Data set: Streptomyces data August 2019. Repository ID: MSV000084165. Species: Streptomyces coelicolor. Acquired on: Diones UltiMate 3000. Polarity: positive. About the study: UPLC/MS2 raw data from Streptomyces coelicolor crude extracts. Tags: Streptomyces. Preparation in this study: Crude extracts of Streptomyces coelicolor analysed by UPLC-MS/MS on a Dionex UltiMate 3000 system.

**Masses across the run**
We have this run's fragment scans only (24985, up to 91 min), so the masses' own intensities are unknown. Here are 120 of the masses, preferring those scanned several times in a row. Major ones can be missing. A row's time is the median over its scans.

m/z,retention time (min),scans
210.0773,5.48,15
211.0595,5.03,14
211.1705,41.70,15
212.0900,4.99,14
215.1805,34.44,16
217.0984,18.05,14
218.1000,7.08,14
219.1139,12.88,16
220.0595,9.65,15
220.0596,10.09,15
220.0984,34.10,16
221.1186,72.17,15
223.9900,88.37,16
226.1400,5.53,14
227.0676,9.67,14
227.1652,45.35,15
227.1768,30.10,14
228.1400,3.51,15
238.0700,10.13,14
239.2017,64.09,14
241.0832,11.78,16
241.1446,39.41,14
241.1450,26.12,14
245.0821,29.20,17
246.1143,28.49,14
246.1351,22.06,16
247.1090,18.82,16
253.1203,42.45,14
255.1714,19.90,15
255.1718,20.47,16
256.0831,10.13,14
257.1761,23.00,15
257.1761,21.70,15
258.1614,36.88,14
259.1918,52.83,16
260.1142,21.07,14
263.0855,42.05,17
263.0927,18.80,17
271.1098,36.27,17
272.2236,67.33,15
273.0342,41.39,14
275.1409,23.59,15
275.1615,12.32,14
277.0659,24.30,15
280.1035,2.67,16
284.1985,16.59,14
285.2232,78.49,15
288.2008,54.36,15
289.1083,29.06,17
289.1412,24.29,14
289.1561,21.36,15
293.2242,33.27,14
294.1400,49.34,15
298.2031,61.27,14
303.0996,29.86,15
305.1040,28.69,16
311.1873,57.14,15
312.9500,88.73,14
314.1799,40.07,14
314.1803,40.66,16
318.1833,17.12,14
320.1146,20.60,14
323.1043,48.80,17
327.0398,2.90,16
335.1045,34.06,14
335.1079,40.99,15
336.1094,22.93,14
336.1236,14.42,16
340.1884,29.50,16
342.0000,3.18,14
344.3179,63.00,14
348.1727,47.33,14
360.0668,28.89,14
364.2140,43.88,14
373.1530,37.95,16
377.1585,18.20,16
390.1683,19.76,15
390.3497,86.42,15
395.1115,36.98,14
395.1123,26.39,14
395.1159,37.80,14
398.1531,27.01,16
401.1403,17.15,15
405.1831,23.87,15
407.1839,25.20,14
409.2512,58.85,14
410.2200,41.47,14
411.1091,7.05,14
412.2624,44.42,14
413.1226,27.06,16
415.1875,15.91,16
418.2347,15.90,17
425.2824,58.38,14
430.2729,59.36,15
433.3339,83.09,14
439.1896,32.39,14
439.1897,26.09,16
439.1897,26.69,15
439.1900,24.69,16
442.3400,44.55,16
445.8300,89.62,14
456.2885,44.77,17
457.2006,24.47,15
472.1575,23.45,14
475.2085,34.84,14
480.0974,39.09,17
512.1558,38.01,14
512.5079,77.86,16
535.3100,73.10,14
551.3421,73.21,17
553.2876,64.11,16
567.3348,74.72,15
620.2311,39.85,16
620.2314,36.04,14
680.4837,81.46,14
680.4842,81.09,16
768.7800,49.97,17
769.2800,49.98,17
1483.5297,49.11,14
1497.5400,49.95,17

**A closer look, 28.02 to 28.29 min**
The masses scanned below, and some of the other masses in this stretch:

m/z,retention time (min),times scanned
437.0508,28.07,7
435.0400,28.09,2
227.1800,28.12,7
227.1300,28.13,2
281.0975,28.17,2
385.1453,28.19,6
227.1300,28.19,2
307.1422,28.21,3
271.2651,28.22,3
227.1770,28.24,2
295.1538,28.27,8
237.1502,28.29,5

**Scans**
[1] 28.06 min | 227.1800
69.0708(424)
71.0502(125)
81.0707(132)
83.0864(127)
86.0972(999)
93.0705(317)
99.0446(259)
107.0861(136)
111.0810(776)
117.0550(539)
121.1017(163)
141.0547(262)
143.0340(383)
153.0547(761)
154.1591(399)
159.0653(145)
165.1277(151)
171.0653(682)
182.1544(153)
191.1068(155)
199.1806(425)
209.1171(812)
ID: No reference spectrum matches. Formula: undetermined. Fragments with one fitting formula: 121.1017 C9H13+, 107.0861 C8H11+, 93.0705 C7H9+, 83.0864 C6H11+, 81.0707 C6H9+, 69.0708 C5H9+.

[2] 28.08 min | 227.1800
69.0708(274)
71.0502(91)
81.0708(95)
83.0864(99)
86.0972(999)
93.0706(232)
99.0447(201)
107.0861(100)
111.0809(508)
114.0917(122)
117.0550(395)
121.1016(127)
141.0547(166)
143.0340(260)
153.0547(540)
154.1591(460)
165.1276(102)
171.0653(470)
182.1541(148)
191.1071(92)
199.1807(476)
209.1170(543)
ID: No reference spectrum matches. Formula: undetermined. Fragments with one fitting formula: 121.1016 C9H13+, 107.0861 C8H11+, 93.0706 C7H9+, 83.0864 C6H11+, 81.0708 C6H9+, 69.0708 C5H9+.

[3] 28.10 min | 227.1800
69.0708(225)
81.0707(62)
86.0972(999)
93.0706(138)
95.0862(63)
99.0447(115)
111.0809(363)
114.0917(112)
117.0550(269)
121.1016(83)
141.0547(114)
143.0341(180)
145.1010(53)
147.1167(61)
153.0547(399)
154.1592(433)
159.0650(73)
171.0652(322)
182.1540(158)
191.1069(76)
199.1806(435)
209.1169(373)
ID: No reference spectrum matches. Formula: undetermined. Fragments with one fitting formula: 147.1167 C11H15+, 145.1010 C11H13+, 121.1016 C9H13+, 95.0862 C7H11+, 93.0706 C7H9+, 81.0707 C6H9+, 69.0708 C5H9+.

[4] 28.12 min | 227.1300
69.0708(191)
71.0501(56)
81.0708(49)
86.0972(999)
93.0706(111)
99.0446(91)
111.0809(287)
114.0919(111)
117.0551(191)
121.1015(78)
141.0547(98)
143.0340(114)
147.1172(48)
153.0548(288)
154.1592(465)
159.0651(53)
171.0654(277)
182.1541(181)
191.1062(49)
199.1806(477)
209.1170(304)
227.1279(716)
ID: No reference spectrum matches. Formula: undetermined. Fragments with one fitting formula: 121.1015 C9H13+, 117.0551 C5H9O3+, 111.0809 C7H11O+, 99.0446 C5H7O2+, 93.0706 C7H9+, 86.0972 C5H12N+, 71.0501 C4H7O+, 69.0708 C5H9+.

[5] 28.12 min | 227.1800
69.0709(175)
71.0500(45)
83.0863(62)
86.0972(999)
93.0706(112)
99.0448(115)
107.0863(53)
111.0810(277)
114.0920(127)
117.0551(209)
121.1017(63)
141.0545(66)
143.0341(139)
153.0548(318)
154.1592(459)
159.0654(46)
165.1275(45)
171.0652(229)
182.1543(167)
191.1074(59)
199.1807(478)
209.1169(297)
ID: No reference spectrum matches. Formula: undetermined. Fragments with one fitting formula: 121.1017 C9H13+, 107.0863 C8H11+, 93.0706 C7H9+, 83.0863 C6H11+, 69.0709 C5H9+.

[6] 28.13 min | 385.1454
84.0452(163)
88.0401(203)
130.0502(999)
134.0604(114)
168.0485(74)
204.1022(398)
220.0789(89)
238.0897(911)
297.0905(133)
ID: Likely formula C17H24N2O6S ([M+H]+, ion C17H25N2O6S+).
Peaks: 84.0452: C4H6NO+; 88.0401: C3H6NO2+; 130.0502: C5H8NO3+; 134.0604: C8H8NO+; 168.0485: C8H10NOS+; 204.1022: C12H14NO2+ (loss of C5H11NO4S); 220.0789: C12H14NOS+ (loss of C5H11NO5); 238.0897: C12H16NO2S+ (loss of C5H9NO4); 297.0905: C13H17N2O4S+ (loss of C4H8O2)

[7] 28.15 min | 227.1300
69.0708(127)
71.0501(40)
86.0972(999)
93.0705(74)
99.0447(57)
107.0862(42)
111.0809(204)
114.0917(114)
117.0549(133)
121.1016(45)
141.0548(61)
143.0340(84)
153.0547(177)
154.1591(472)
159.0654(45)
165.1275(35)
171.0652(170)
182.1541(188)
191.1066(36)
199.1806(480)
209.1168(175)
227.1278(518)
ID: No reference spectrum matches. Formula: undetermined. Fragments with one fitting formula: 117.0549 C5H9O3+, 111.0809 C7H11O+, 99.0447 C5H7O2+, 93.0705 C7H9+, 86.0972 C5H12N+, 69.0708 C5H9+.

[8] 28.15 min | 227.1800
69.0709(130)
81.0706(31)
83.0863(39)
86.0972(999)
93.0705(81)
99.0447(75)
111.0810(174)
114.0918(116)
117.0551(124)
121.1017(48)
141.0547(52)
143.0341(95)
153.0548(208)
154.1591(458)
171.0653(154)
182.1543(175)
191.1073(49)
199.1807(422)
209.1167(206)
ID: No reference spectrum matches. Formula: undetermined. Fragments with one fitting formula: 93.0705 C7H9+, 69.0709 C5H9+.

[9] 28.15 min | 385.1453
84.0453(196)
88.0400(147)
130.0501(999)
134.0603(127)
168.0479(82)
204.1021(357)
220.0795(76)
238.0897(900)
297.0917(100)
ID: Likely formula C17H24N2O6S ([M+H]+, ion C17H25N2O6S+).
Peaks: 84.0453: C4H6NO+; 88.0400: C3H6NO2+; 130.0501: C5H8NO3+; 134.0603: C8H8NO+; 168.0479: C8H10NOS+; 204.1021: C12H14NO2+ (loss of C5H11NO4S); 220.0795: C12H14NOS+ (loss of C5H11NO5); 238.0897: C12H16NO2S+ (loss of C5H9NO4); 297.0917: C13H17N2O4S+ (loss of C4H8O2)

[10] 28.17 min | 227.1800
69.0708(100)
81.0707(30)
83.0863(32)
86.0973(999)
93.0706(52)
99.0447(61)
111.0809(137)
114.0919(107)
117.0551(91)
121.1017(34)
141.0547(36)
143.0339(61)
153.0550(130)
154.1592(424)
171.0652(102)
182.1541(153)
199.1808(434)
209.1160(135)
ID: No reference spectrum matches. Formula: undetermined. Fragments with one fitting formula: 93.0706 C7H9+, 69.0708 C5H9+.

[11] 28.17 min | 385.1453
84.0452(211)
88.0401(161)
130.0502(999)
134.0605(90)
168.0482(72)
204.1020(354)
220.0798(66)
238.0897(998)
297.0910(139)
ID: Likely formula C17H24N2O6S ([M+H]+, ion C17H25N2O6S+). Likely class: Carboxylic acids and derivatives.
Peaks: 84.0452: C4H6NO+; 88.0401: C3H6NO2+; 130.0502: C5H8NO3+; 134.0605: C8H8NO+; 168.0482: C8H10NOS+; 204.1020: C12H14NO2+ (loss of C5H11NO4S); 220.0798: C12H14NOS+ (loss of C5H11NO5); 238.0897: C12H16NO2S+ (loss of C5H9NO4); 297.0910: C13H17N2O4S+ (loss of C4H8O2)

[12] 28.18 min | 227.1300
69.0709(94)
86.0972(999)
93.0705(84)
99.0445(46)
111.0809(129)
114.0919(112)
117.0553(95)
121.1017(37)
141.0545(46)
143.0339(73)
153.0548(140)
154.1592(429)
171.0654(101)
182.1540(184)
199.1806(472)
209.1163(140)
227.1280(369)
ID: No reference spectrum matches. Formula: undetermined. Fragments with one fitting formula: 117.0553 C5H9O3+, 111.0809 C7H11O+, 93.0705 C7H9+, 86.0972 C5H12N+, 69.0709 C5H9+.

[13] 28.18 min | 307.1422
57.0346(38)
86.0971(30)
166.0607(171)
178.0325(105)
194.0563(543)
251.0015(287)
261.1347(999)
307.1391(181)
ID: Likely formula C14H18N4O4 ([M+H]+, ion C14H19N4O4+).
Structure candidates for C14H18N4O4 [M+H]+, most likely first: CCC(C)C(NC(=O)c1cc(C)c2c(=O)[nH][nH]c2n1)C(=O)O (in silico): 0.14; none of these: 0.86
Peaks: 166.0607: C7H8N3O2+ (loss of C7H11NO2); 194.0563: C8H8N3O3+ (loss of C6H11NO); 261.1347: C13H17N4O2+ (loss of CH2O2); 307.1391: precursor

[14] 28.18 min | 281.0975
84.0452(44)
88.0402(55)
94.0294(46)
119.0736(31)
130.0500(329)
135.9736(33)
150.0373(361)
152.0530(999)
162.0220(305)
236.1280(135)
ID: Best ion formula, uncertain: C13H17N2O3S+. A better scan would help confirm this.
Peaks: 84.0452: C4H6NO+ (loss of C9H11NO2S); 88.0402: C3H6NO2+ (loss of C10H11NOS); 94.0294: C5H4NO+ (loss of C8H13NO2S); 130.0500: C5H8NO3+ (loss of C8H9NS); 150.0373: C8H8NS+ (loss of C5H9NO3); 152.0530: C8H10NS+ (loss of C5H7NO3); 162.0220: C5H8NO3S+ (loss of C8H9N)

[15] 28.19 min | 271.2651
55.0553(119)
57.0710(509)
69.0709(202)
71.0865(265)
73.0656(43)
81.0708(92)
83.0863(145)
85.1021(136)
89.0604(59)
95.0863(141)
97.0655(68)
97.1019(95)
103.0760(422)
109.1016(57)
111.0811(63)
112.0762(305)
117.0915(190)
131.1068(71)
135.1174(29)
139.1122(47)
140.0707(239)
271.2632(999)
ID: Likely formula C17H34O2 ([M+H]+, ion C17H35O2+). Likely class: Fatty Acyls.
Structure candidates for C17H34O2 [M+H]+, most likely first: Methyl hexadecanoate, CCCCCCCCCCCCCCCC(=O)OC: 0.38; none of these: 0.62
Peaks: 55.0553: C4H7+; 57.0710: C4H9+; 69.0709: C5H9+; 71.0865: C5H11+; 73.0656: C4H9O+ (loss of C13H26O); 81.0708: C6H9+; 83.0863: C6H11+ (loss of C11H24O2); 85.1021: C6H13+ (loss of C11H22O2); 95.0863: C7H11+; 97.0655: C6H9O+; 97.1019: C7H13+ (loss of C10H22O2); 103.0760: C5H11O2+ (loss of C12H24); 109.1016: C8H13+; 111.0811: C7H11O+; 117.0915: C6H13O2+ (loss of C11H22); 131.1068: C7H15O2+ (loss of C10H20); 135.1174: C10H15+; 139.1122: C9H15O+; 271.2632: precursor

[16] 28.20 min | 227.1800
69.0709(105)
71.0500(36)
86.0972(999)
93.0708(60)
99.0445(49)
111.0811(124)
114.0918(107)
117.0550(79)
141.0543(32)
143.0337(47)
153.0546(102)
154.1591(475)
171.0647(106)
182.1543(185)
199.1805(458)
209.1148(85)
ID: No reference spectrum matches. Formula: undetermined. Fragments with one fitting formula: 93.0708 C7H9+, 69.0709 C5H9+.

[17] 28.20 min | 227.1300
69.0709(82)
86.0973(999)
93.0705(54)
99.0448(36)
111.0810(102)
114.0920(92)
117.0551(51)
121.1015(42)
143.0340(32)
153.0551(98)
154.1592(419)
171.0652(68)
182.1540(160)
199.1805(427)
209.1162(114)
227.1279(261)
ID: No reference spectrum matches. Formula: undetermined. Fragments with one fitting formula: 117.0551 C5H9O3+, 111.0810 C7H11O+, 93.0705 C7H9+, 86.0973 C5H12N+, 69.0709 C5H9+.

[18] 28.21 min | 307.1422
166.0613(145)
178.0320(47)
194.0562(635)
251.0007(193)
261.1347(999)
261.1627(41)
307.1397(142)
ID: Likely formula C14H18N4O4 ([M+H]+, ion C14H19N4O4+).
Structure candidates for C14H18N4O4 [M+H]+, most likely first: CCC(C)C(NC(=O)c1cc(C)c2c(=O)[nH][nH]c2n1)C(=O)O (in silico): 0.14; none of these: 0.86
Peaks: 166.0613: C7H8N3O2+ (loss of C7H11NO2); 194.0562: C8H8N3O3+ (loss of C6H11NO); 261.1347: C13H17N4O2+ (loss of CH2O2); 307.1397: precursor

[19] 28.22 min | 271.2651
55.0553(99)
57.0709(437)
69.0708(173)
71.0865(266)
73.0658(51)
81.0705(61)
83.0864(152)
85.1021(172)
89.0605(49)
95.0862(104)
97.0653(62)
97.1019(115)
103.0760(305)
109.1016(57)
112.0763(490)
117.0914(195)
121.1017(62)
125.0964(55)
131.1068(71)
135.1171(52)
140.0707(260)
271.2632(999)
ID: Likely formula C17H34O2 ([M+H]+, ion C17H35O2+). Likely class: Fatty Acyls.
Structure candidates for C17H34O2 [M+H]+, most likely first: Methyl hexadecanoate, CCCCCCCCCCCCCCCC(=O)OC: 0.37; none of these: 0.63
Peaks: 55.0553: C4H7+; 57.0709: C4H9+; 69.0708: C5H9+; 71.0865: C5H11+; 73.0658: C4H9O+ (loss of C13H26O); 81.0705: C6H9+; 83.0864: C6H11+ (loss of C11H24O2); 85.1021: C6H13+ (loss of C11H22O2); 95.0862: C7H11+; 97.0653: C6H9O+; 97.1019: C7H13+ (loss of C10H22O2); 103.0760: C5H11O2+ (loss of C12H24); 109.1016: C8H13+; 117.0914: C6H13O2+ (loss of C11H22); 121.1017: C9H13+; 125.0964: C8H13O+; 131.1068: C7H15O2+ (loss of C10H20); 135.1171: C10H15+; 271.2632: precursor

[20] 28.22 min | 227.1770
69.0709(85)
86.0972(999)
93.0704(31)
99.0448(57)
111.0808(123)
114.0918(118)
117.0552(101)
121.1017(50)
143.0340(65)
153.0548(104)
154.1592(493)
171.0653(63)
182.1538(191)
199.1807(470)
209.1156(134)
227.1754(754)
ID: Likely formula C12H22N2O2 ([M+H]+, ion C12H23N2O2+).
Structure candidates for C12H22N2O2 [M+H]+, most likely first: Cyclo(L-leucyl-leucyl), CC(C)CC1NC(=O)C(CC(C)C)NC1=O: 0.16; Cyclo-(Leu-Ile), CCC(C)C1N=C(O)C(CC(C)C)N=C1O: 0.07; cyclo(L-isoleucyl-isoleucyl), CCC(C)C1NC(=O)C(C(C)CC)NC1=O: 0.03; none of these: 0.74
Peaks: 69.0709: C5H9+ (loss of C7H14N2O2); 86.0972: C5H12N+ (loss of C7H11NO2); 99.0448: C5H7O2+ (loss of C7H16N2); 111.0808: C7H11O+ (loss of C5H12N2O); 114.0918: C6H12NO+ (loss of C6H11NO); 121.1017: C9H13+ (loss of C3H10N2O2); 154.1592: C10H20N+ (loss of C2H3NO2); 182.1538: C11H20NO+ (loss of CH3NO); 199.1807: C11H23N2O+ (loss of CO); 227.1754: precursor

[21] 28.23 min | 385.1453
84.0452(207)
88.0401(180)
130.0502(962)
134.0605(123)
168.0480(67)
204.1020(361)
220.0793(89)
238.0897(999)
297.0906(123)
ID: Likely formula C17H24N2O6S ([M+H]+, ion C17H25N2O6S+).
Peaks: 84.0452: C4H6NO+; 88.0401: C3H6NO2+; 130.0502: C5H8NO3+; 134.0605: C8H8NO+; 168.0480: C8H10NOS+; 204.1020: C12H14NO2+ (loss of C5H11NO4S); 220.0793: C12H14NOS+ (loss of C5H11NO5); 238.0897: C12H16NO2S+ (loss of C5H9NO4); 297.0906: C13H17N2O4S+ (loss of C4H8O2)

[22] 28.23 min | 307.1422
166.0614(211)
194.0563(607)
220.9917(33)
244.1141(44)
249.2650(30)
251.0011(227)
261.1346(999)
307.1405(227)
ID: Likely formula C14H18N4O4 ([M+H]+, ion C14H19N4O4+). Likely class: Carboxylic acids and derivatives.
Structure candidates for C14H18N4O4 [M+H]+, most likely first: CCC(C)C(NC(=O)c1cc(C)c2c(=O)[nH][nH]c2n1)C(=O)O (in silico): 0.14; none of these: 0.86
Peaks: 166.0614: C7H8N3O2+ (loss of C7H11NO2); 194.0563: C8H8N3O3+ (loss of C6H11NO); 261.1346: C13H17N4O2+ (loss of CH2O2); 307.1405: precursor

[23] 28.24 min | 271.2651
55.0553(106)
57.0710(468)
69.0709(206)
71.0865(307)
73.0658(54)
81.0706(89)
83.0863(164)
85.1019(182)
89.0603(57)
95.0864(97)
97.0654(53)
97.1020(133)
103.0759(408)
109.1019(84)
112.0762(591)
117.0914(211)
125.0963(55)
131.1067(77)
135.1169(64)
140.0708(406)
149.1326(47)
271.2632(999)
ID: Likely formula C17H34O2 ([M+H]+, ion C17H35O2+). Likely class: Fatty Acyls.
Structure candidates for C17H34O2 [M+H]+, most likely first: Methyl hexadecanoate, CCCCCCCCCCCCCCCC(=O)OC: 0.37; none of these: 0.63
Peaks: 55.0553: C4H7+; 57.0710: C4H9+; 69.0709: C5H9+; 71.0865: C5H11+; 73.0658: C4H9O+ (loss of C13H26O); 81.0706: C6H9+; 83.0863: C6H11+ (loss of C11H24O2); 85.1019: C6H13+ (loss of C11H22O2); 95.0864: C7H11+; 97.0654: C6H9O+; 97.1020: C7H13+ (loss of C10H22O2); 103.0759: C5H11O2+ (loss of C12H24); 109.1019: C8H13+; 117.0914: C6H13O2+ (loss of C11H22); 125.0963: C8H13O+; 131.1067: C7H15O2+ (loss of C10H20); 135.1169: C10H15+; 149.1326: C11H17+; 271.2632: precursor

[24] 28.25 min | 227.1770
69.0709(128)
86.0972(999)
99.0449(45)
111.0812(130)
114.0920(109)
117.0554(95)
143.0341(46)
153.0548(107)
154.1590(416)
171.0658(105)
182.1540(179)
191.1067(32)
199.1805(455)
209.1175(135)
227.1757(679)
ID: Likely formula C12H22N2O2 ([M+H]+, ion C12H23N2O2+). Likely class: Carboxylic acids and derivatives.
Structure candidates for C12H22N2O2 [M+H]+, most likely first: Cyclo(L-leucyl-leucyl), CC(C)CC1NC(=O)C(CC(C)C)NC1=O: 0.16; Cyclo-(Leu-Ile), CCC(C)C1N=C(O)C(CC(C)C)N=C1O: 0.07; cyclo(L-isoleucyl-isoleucyl), CCC(C)C1NC(=O)C(C(C)CC)NC1=O: 0.03; none of these: 0.74
Peaks: 69.0709: C5H9+ (loss of C7H14N2O2); 86.0972: C5H12N+ (loss of C7H11NO2); 99.0449: C5H7O2+ (loss of C7H16N2); 111.0812: C7H11O+ (loss of C5H12N2O); 114.0920: C6H12NO+ (loss of C6H11NO); 154.1590: C10H20N+ (loss of C2H3NO2); 182.1540: C11H20NO+ (loss of CH3NO); 199.1805: C11H23N2O+ (loss of CO); 227.1757: precursor

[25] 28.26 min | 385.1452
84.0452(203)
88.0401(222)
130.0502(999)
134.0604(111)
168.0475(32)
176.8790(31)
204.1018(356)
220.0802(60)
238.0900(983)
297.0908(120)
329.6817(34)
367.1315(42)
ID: Likely formula C17H24N2O6S ([M+H]+, ion C17H25N2O6S+). Likely class: Carboxylic acids and derivatives.
Peaks: 84.0452: C4H6NO+; 88.0401: C3H6NO2+; 130.0502: C5H8NO3+; 134.0604: C8H8NO+; 204.1018: C12H14NO2+ (loss of C5H11NO4S); 220.0802: C12H14NOS+ (loss of C5H11NO5); 238.0900: C12H16NO2S+ (loss of C5H9NO4); 297.0908: C13H17N2O4S+ (loss of C4H8O2); 367.1315: C17H23N2O5S+ (loss of H2O)

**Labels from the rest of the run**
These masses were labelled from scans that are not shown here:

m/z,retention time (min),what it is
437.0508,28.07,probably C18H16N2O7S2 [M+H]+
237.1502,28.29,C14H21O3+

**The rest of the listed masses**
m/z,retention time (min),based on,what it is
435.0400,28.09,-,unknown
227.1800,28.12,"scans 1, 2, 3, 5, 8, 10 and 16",unknown
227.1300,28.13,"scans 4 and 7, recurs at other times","unknown (perhaps background, or a peak's tail)"
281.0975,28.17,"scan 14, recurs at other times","tentatively C13H17N2O3S+ (perhaps background, or a peak's tail)"
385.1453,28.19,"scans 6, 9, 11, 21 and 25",probably C17H24N2O6S [M+H]+
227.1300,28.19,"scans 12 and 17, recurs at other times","unknown (perhaps background, or a peak's tail)"
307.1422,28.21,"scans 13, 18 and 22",probably C14H18N4O4 [M+H]+
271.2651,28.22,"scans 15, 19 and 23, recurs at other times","probably C17H34O2 [M+H]+ (perhaps background, or a peak's tail)"
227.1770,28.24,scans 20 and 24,probably C12H22N2O2 [M+H]+
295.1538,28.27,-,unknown